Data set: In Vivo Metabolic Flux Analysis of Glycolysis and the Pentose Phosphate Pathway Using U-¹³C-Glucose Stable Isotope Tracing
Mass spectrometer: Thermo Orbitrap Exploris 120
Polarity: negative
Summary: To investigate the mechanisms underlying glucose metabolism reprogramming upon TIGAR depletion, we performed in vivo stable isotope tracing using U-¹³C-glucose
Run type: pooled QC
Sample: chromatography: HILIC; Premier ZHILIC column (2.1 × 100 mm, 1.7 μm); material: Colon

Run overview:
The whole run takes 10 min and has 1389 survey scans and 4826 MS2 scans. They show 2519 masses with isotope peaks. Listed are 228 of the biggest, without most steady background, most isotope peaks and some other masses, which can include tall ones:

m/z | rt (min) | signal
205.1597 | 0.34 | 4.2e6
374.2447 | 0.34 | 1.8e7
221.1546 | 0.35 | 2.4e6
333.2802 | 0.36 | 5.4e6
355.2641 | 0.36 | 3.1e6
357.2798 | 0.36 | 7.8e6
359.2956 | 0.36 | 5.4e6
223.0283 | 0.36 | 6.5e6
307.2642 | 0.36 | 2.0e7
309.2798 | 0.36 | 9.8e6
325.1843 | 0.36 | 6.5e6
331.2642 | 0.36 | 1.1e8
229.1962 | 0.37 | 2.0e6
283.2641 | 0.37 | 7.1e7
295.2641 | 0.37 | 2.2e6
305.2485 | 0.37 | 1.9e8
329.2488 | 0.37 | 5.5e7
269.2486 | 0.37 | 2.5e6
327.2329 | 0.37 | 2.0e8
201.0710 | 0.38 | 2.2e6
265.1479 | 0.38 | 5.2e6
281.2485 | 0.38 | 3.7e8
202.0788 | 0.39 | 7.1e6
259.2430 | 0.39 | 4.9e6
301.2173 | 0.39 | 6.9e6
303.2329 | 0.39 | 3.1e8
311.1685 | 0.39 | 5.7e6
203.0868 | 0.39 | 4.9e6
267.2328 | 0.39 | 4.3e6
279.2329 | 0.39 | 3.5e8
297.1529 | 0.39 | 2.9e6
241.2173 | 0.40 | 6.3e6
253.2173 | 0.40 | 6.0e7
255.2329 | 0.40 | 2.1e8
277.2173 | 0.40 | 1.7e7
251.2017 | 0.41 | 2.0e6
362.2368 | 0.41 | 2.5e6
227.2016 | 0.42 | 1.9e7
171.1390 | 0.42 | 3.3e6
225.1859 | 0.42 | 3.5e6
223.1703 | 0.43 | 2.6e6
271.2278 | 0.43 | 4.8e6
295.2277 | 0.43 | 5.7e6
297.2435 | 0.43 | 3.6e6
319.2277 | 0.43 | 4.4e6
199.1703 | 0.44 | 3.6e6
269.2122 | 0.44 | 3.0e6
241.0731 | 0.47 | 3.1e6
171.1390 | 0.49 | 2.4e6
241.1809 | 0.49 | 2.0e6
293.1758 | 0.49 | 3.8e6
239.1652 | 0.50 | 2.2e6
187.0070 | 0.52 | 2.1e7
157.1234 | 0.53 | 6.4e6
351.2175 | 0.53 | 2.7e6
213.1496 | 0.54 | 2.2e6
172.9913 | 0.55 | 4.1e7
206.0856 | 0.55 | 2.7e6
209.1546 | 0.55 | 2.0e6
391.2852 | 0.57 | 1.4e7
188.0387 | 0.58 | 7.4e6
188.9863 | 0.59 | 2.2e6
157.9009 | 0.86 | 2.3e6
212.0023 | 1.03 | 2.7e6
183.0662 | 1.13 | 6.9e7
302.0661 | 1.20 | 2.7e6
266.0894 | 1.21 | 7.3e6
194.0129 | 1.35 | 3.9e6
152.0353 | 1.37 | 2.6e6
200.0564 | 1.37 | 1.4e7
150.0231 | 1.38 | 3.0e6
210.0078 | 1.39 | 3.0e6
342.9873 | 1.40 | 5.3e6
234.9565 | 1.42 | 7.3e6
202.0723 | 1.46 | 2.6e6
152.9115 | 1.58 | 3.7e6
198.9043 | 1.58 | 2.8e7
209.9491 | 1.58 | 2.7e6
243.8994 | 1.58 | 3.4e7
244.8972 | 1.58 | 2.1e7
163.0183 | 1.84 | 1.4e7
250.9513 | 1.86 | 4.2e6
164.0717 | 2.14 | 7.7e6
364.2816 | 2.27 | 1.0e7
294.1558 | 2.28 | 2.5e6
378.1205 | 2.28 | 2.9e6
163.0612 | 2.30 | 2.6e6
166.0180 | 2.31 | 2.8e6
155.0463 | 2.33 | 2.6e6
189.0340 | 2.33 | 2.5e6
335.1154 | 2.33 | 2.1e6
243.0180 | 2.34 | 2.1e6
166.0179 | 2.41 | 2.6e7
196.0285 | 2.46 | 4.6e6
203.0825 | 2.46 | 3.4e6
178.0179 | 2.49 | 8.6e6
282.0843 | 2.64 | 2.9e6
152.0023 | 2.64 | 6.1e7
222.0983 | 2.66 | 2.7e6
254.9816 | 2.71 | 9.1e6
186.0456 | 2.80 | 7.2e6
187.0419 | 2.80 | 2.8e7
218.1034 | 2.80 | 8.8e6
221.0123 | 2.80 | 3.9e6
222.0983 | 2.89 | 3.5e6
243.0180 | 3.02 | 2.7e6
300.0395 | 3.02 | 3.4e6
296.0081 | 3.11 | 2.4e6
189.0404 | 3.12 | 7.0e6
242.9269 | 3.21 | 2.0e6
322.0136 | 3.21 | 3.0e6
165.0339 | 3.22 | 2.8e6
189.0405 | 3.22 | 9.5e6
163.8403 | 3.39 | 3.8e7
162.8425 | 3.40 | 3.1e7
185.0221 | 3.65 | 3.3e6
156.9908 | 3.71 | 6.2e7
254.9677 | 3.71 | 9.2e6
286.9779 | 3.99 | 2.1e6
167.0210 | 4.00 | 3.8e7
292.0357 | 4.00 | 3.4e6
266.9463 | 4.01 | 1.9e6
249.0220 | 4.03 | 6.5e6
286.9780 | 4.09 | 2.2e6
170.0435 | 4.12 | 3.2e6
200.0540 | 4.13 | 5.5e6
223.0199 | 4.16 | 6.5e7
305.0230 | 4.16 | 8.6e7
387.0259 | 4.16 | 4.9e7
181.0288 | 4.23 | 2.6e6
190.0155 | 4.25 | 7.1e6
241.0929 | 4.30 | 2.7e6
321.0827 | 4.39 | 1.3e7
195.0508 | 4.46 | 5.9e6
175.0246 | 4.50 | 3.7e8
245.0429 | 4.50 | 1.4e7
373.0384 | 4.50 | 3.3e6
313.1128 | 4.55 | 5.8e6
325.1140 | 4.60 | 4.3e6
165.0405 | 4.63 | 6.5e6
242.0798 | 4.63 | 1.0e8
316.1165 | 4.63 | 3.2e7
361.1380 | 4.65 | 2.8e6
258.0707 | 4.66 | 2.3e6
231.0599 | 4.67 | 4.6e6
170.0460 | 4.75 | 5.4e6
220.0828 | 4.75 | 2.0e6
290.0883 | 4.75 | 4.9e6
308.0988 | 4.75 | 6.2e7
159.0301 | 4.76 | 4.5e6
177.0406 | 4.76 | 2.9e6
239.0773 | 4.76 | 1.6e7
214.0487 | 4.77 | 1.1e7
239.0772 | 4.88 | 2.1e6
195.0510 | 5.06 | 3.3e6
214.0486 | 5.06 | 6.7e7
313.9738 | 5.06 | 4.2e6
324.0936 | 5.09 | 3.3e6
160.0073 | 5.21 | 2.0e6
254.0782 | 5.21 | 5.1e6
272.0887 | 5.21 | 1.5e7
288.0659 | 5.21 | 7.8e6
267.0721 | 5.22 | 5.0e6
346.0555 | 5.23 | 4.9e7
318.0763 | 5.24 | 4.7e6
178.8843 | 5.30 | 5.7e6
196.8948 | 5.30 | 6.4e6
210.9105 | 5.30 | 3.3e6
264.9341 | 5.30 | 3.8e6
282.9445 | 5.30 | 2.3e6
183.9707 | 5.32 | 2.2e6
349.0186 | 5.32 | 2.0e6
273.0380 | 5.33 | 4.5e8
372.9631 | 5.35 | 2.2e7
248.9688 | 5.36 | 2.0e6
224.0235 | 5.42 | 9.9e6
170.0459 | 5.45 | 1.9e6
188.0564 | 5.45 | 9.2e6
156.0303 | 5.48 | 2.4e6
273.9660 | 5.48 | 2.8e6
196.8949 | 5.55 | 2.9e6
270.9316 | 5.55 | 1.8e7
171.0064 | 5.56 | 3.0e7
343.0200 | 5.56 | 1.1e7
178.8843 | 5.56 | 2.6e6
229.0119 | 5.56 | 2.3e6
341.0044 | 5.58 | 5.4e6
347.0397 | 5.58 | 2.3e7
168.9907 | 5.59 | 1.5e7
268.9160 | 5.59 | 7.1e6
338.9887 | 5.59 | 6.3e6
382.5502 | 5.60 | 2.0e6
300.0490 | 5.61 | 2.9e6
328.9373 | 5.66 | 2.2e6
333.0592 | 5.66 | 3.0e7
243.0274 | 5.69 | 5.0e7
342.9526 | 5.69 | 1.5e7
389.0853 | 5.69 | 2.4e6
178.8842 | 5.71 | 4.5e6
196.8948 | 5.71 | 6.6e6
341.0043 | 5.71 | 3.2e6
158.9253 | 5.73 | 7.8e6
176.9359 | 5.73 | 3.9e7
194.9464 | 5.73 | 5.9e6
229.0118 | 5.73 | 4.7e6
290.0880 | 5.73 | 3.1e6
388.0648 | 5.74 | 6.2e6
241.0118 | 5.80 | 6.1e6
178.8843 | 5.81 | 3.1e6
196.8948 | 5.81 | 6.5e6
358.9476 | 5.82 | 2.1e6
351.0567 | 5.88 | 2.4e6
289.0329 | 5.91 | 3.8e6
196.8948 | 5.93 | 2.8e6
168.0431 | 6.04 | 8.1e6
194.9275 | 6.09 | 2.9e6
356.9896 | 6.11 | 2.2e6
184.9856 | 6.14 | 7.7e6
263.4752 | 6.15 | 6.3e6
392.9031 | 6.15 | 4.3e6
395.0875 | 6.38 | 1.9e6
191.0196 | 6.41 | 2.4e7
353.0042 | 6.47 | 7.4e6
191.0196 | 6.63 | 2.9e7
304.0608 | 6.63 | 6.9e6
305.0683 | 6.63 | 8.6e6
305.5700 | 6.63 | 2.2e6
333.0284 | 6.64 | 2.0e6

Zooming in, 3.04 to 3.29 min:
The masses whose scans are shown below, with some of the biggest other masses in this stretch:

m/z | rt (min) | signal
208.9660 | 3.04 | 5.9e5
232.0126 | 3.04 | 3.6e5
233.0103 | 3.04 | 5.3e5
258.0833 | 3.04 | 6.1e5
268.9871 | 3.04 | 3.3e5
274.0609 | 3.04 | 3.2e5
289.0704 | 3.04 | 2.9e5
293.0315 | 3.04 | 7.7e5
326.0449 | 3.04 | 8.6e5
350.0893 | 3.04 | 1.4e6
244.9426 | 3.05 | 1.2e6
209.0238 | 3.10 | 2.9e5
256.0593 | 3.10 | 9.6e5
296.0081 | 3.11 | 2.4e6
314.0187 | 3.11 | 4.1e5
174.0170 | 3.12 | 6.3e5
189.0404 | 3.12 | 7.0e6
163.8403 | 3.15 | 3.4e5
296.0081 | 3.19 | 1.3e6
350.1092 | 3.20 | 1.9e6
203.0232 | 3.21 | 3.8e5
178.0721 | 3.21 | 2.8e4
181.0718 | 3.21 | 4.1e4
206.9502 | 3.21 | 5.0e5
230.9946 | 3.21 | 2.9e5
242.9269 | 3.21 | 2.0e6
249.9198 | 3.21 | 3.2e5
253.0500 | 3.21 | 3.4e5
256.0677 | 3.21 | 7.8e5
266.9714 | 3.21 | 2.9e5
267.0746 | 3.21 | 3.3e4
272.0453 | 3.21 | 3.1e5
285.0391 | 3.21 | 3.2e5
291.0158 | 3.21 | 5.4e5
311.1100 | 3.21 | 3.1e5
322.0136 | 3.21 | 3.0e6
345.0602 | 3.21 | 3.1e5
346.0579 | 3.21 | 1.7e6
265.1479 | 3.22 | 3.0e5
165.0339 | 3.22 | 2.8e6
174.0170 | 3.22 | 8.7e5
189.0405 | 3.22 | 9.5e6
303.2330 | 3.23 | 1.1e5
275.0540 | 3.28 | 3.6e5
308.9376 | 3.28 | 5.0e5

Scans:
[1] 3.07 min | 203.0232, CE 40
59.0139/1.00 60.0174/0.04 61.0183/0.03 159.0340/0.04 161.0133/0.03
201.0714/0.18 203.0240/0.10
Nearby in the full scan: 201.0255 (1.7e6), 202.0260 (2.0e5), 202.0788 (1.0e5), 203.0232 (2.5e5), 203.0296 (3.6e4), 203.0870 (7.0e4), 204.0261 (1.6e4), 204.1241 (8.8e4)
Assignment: By mass alone: 59.0139 C2H3O2-. Candidate ion formulas, none certain: C4H11O7S-, score 0.41. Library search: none.

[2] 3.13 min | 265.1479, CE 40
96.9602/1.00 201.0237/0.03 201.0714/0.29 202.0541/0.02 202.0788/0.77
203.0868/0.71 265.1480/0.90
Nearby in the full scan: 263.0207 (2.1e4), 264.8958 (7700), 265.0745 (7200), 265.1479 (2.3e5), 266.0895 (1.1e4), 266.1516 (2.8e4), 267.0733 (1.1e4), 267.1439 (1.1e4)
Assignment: [M-H]- of C12H26O4S; probably Dodecyl sulfate, CCCCCCCCCCCCOS(=O)(=O)O or a near isomer.

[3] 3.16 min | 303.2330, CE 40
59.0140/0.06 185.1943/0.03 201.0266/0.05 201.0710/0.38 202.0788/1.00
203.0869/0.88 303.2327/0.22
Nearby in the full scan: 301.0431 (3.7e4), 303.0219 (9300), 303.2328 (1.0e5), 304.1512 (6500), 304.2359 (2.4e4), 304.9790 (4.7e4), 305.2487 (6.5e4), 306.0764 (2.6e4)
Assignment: Best ion formula, uncertain: C20H31O2-. Some main peaks are unassigned, so the spectrum may be mixed.

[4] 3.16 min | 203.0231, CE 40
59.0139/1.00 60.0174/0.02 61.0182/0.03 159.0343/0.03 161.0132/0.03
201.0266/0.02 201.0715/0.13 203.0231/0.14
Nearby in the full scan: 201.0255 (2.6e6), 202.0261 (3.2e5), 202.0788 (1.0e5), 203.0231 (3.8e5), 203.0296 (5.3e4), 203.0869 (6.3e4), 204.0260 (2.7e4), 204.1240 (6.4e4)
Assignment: By mass alone: 59.0139 C2H3O2-. Candidate ion formulas, none certain: C4H11O7S-, score 0.29; C6H8N2O4P-, score 0.08. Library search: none.

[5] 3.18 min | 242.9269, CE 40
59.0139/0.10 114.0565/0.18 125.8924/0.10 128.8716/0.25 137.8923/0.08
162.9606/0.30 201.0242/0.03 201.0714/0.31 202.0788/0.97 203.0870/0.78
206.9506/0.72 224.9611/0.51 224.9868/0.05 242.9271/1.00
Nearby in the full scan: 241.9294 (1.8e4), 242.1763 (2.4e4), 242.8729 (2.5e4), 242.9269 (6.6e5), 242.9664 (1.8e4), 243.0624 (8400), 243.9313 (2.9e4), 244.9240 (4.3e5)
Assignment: Losses from the precursor: HCl to 206.9506, HPO3 to 162.9606. No formula scored well. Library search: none.

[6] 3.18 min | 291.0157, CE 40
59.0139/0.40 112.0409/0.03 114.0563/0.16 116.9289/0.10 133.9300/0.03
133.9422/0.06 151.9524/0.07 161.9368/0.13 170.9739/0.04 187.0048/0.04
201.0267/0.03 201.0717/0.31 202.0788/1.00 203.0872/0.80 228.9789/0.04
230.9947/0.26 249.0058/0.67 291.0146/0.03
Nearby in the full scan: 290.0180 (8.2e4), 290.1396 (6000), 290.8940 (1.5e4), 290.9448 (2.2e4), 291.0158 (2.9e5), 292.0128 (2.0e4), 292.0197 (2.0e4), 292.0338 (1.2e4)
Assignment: Losses from the precursor: C2H2O to 249.0058, C2H4O2 to 230.9947. By mass alone: 114.0563 C5H8NO2-, 59.0139 C2H3O2-. No formula scored well. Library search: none.

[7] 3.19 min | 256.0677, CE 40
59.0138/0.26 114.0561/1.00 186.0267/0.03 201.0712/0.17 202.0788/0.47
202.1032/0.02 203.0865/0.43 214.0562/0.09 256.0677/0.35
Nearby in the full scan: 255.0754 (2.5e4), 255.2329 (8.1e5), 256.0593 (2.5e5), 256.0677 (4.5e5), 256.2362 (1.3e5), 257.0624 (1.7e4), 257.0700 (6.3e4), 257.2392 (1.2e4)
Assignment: By mass alone: 59.0138 C2H3O2-. No formula scored well. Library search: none.

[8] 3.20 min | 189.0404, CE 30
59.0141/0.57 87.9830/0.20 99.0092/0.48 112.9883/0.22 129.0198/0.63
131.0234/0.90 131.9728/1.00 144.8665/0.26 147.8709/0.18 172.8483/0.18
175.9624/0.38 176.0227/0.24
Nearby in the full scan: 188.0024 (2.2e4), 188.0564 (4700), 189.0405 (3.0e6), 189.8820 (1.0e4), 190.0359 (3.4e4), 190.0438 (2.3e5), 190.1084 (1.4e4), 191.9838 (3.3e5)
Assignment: Best ion formula, uncertain: C7H9O6-. Some main peaks are unassigned, so the spectrum may be mixed.

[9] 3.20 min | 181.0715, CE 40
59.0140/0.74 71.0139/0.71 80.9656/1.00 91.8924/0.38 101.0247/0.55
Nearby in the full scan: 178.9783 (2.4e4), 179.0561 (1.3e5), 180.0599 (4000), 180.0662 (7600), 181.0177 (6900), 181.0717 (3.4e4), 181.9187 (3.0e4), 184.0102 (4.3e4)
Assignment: The ion is C6H13O6-. Confidence 1.00.
Peak formulas, by exact mass:
  m/z 101.0247 C4H5O3-
  m/z 71.0139 C3H3O2-
  m/z 59.0140 C2H3O2-

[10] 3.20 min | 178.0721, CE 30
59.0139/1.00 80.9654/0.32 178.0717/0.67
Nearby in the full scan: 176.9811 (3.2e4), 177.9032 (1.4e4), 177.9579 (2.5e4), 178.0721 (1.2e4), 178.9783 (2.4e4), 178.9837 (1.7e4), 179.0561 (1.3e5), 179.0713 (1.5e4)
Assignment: Likely formula C6H13NO5 ([M-H]-, ion C6H12NO5-). A better scan would help confirm this. Confidence 0.83. The spectrum may be mixed.
Peak formulas, by exact mass:
  m/z 178.0717 C6H12NO5- precursor
  m/z 59.0139 C2H3O2-
Chance of each structure for C6H13NO5 [M-H]-:
  Kanosamine, NC(C(O)C=O)C(O)C(O)CO: 0.08
  Glucosamine, NC1C(O)OC(CO)C(O)C1O: 0.04
  something else: 0.88

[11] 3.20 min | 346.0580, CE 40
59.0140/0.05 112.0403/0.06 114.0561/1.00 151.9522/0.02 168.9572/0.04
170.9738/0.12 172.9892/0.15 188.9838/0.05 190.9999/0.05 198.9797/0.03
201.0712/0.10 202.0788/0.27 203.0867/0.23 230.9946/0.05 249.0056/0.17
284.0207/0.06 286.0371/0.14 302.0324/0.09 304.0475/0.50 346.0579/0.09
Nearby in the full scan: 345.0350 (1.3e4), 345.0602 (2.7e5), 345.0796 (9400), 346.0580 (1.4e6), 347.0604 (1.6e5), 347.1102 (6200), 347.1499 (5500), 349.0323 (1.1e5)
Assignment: Losses from the precursor: C2H2O to 304.0475, C2H4O2 to 286.0371. By mass alone: 114.0561 C5H8NO2-, 112.0403 C5H6NO2-. Candidate ion formulas, none certain: C17H16NO3S2-, score 0.25. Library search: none.

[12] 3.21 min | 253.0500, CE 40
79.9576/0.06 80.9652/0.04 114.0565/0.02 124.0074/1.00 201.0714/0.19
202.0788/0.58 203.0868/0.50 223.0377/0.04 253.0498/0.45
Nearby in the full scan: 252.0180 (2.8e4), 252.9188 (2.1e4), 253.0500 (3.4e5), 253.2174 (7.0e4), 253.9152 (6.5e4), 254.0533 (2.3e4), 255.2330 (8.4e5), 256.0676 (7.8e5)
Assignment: [M-H]- of C7H14N2O6S; a weak lead is Glutaurine, NC(CCC(=O)NCCS(=O)(=O)O)C(=O)O or something close to it.

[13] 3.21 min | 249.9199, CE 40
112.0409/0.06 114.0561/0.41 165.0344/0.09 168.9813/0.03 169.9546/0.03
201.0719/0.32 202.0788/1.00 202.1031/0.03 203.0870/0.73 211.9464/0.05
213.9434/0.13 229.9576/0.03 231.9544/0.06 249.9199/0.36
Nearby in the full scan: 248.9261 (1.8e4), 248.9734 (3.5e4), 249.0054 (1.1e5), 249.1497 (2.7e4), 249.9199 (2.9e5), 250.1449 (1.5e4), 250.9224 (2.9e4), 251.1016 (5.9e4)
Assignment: Losses from the precursor: HCl to 213.9434. No formula scored well. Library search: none.

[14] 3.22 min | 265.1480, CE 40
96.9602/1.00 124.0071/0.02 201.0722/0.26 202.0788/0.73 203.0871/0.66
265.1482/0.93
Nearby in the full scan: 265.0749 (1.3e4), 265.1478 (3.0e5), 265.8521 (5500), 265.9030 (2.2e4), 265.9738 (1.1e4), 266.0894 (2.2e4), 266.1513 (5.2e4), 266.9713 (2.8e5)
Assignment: [M-H]- of C12H26O4S; probably Dodecyl sulfate, CCCCCCCCCCCCOS(=O)(=O)O or a near isomer.

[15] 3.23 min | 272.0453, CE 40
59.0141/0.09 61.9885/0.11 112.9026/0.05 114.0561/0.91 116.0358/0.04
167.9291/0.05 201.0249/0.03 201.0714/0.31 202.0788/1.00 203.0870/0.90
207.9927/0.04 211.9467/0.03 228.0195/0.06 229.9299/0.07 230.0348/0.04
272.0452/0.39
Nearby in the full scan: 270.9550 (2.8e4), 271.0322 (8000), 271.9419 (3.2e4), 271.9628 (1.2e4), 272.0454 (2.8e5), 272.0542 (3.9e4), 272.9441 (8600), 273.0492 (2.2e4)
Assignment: By mass alone: 114.0561 C5H8NO2-, 59.0141 C2H3O2-. No formula scored well. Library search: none.

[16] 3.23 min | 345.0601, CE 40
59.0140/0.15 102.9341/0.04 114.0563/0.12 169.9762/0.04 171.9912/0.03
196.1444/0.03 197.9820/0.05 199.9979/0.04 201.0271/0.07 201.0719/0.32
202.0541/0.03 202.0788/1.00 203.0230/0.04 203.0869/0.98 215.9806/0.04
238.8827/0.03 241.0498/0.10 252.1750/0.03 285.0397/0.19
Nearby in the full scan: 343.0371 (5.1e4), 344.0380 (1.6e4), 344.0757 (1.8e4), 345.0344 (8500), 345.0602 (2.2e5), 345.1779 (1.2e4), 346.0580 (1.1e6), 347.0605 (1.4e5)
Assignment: Losses from the precursor: C2H4O2 to 285.0397. By mass alone: 114.0563 C5H8NO2-, 59.0140 C2H3O2-. No formula scored well. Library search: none.

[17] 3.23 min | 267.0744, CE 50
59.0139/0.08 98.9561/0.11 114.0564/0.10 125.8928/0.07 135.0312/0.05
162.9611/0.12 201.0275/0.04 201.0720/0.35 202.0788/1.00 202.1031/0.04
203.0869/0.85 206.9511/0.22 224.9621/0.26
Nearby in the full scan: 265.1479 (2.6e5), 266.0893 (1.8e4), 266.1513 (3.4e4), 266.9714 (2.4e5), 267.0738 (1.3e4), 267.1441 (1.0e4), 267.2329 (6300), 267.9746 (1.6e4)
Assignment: By mass alone: 135.0312 C5H3N4O-, 114.0564 C5H8NO2-, 59.0139 C2H3O2-. No formula scored well. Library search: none. The spectrum may be mixed.

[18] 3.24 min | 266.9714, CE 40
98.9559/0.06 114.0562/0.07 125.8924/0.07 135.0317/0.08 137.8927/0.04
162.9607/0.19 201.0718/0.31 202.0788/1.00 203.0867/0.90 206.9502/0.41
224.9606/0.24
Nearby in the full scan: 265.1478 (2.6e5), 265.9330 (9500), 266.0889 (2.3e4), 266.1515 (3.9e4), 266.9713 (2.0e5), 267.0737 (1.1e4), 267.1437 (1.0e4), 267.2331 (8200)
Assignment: Losses from the precursor: C2H2O to 224.9606, C2H4O2 to 206.9502. No formula scored well. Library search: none.

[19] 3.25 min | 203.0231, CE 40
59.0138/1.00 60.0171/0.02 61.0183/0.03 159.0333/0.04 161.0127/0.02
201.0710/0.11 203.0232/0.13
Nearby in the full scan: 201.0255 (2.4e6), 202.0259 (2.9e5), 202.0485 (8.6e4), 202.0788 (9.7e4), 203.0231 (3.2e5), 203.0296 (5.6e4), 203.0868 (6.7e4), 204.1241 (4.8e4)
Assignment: By mass alone: 59.0138 C2H3O2-. Candidate ion formulas, none certain: C6H8N2O4P-, score 0.37; C4H11O7S-, score 0.22. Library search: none.

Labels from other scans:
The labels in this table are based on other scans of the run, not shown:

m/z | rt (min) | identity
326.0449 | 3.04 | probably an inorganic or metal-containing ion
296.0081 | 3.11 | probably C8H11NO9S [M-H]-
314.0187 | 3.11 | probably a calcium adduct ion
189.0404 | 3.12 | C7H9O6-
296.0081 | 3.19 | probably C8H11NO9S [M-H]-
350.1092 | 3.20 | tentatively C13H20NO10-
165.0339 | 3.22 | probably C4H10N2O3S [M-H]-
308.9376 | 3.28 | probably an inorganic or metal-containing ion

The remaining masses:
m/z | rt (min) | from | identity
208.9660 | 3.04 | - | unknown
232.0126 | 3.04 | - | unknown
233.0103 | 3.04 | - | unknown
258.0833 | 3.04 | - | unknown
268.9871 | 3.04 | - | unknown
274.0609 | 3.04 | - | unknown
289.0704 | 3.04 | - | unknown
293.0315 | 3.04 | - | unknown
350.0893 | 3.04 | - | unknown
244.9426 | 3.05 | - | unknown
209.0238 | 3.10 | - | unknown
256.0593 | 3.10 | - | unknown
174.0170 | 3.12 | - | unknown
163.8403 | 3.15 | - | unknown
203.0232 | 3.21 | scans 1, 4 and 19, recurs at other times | unknown (perhaps background, or a peak's tail)
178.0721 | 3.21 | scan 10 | probably C6H13NO5 [M-H]- (the spectrum may be mixed)
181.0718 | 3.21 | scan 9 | C6H13O6-
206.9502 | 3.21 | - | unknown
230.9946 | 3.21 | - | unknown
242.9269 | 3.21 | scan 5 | unknown
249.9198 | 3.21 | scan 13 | unknown
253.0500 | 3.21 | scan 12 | tentatively Glutaurine or an isomer, C7H14N2O6S [M-H]-
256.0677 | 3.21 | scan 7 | unknown
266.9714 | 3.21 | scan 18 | unknown
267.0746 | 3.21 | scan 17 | unknown
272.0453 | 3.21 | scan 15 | unknown
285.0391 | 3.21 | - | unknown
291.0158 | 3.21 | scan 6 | unknown
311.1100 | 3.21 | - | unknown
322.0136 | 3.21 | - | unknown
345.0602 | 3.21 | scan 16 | unknown
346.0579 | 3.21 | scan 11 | unknown
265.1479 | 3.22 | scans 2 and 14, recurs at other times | likely Dodecyl sulfate or an isomer, C12H26O4S [M-H]-, usually a lab contaminant (perhaps background, or a peak's tail)
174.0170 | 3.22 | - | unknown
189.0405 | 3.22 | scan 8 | tentatively C7H9O6- (the spectrum may be mixed)
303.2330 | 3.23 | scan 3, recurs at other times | tentatively C20H31O2- (the spectrum may be mixed) (perhaps background, or a peak's tail)
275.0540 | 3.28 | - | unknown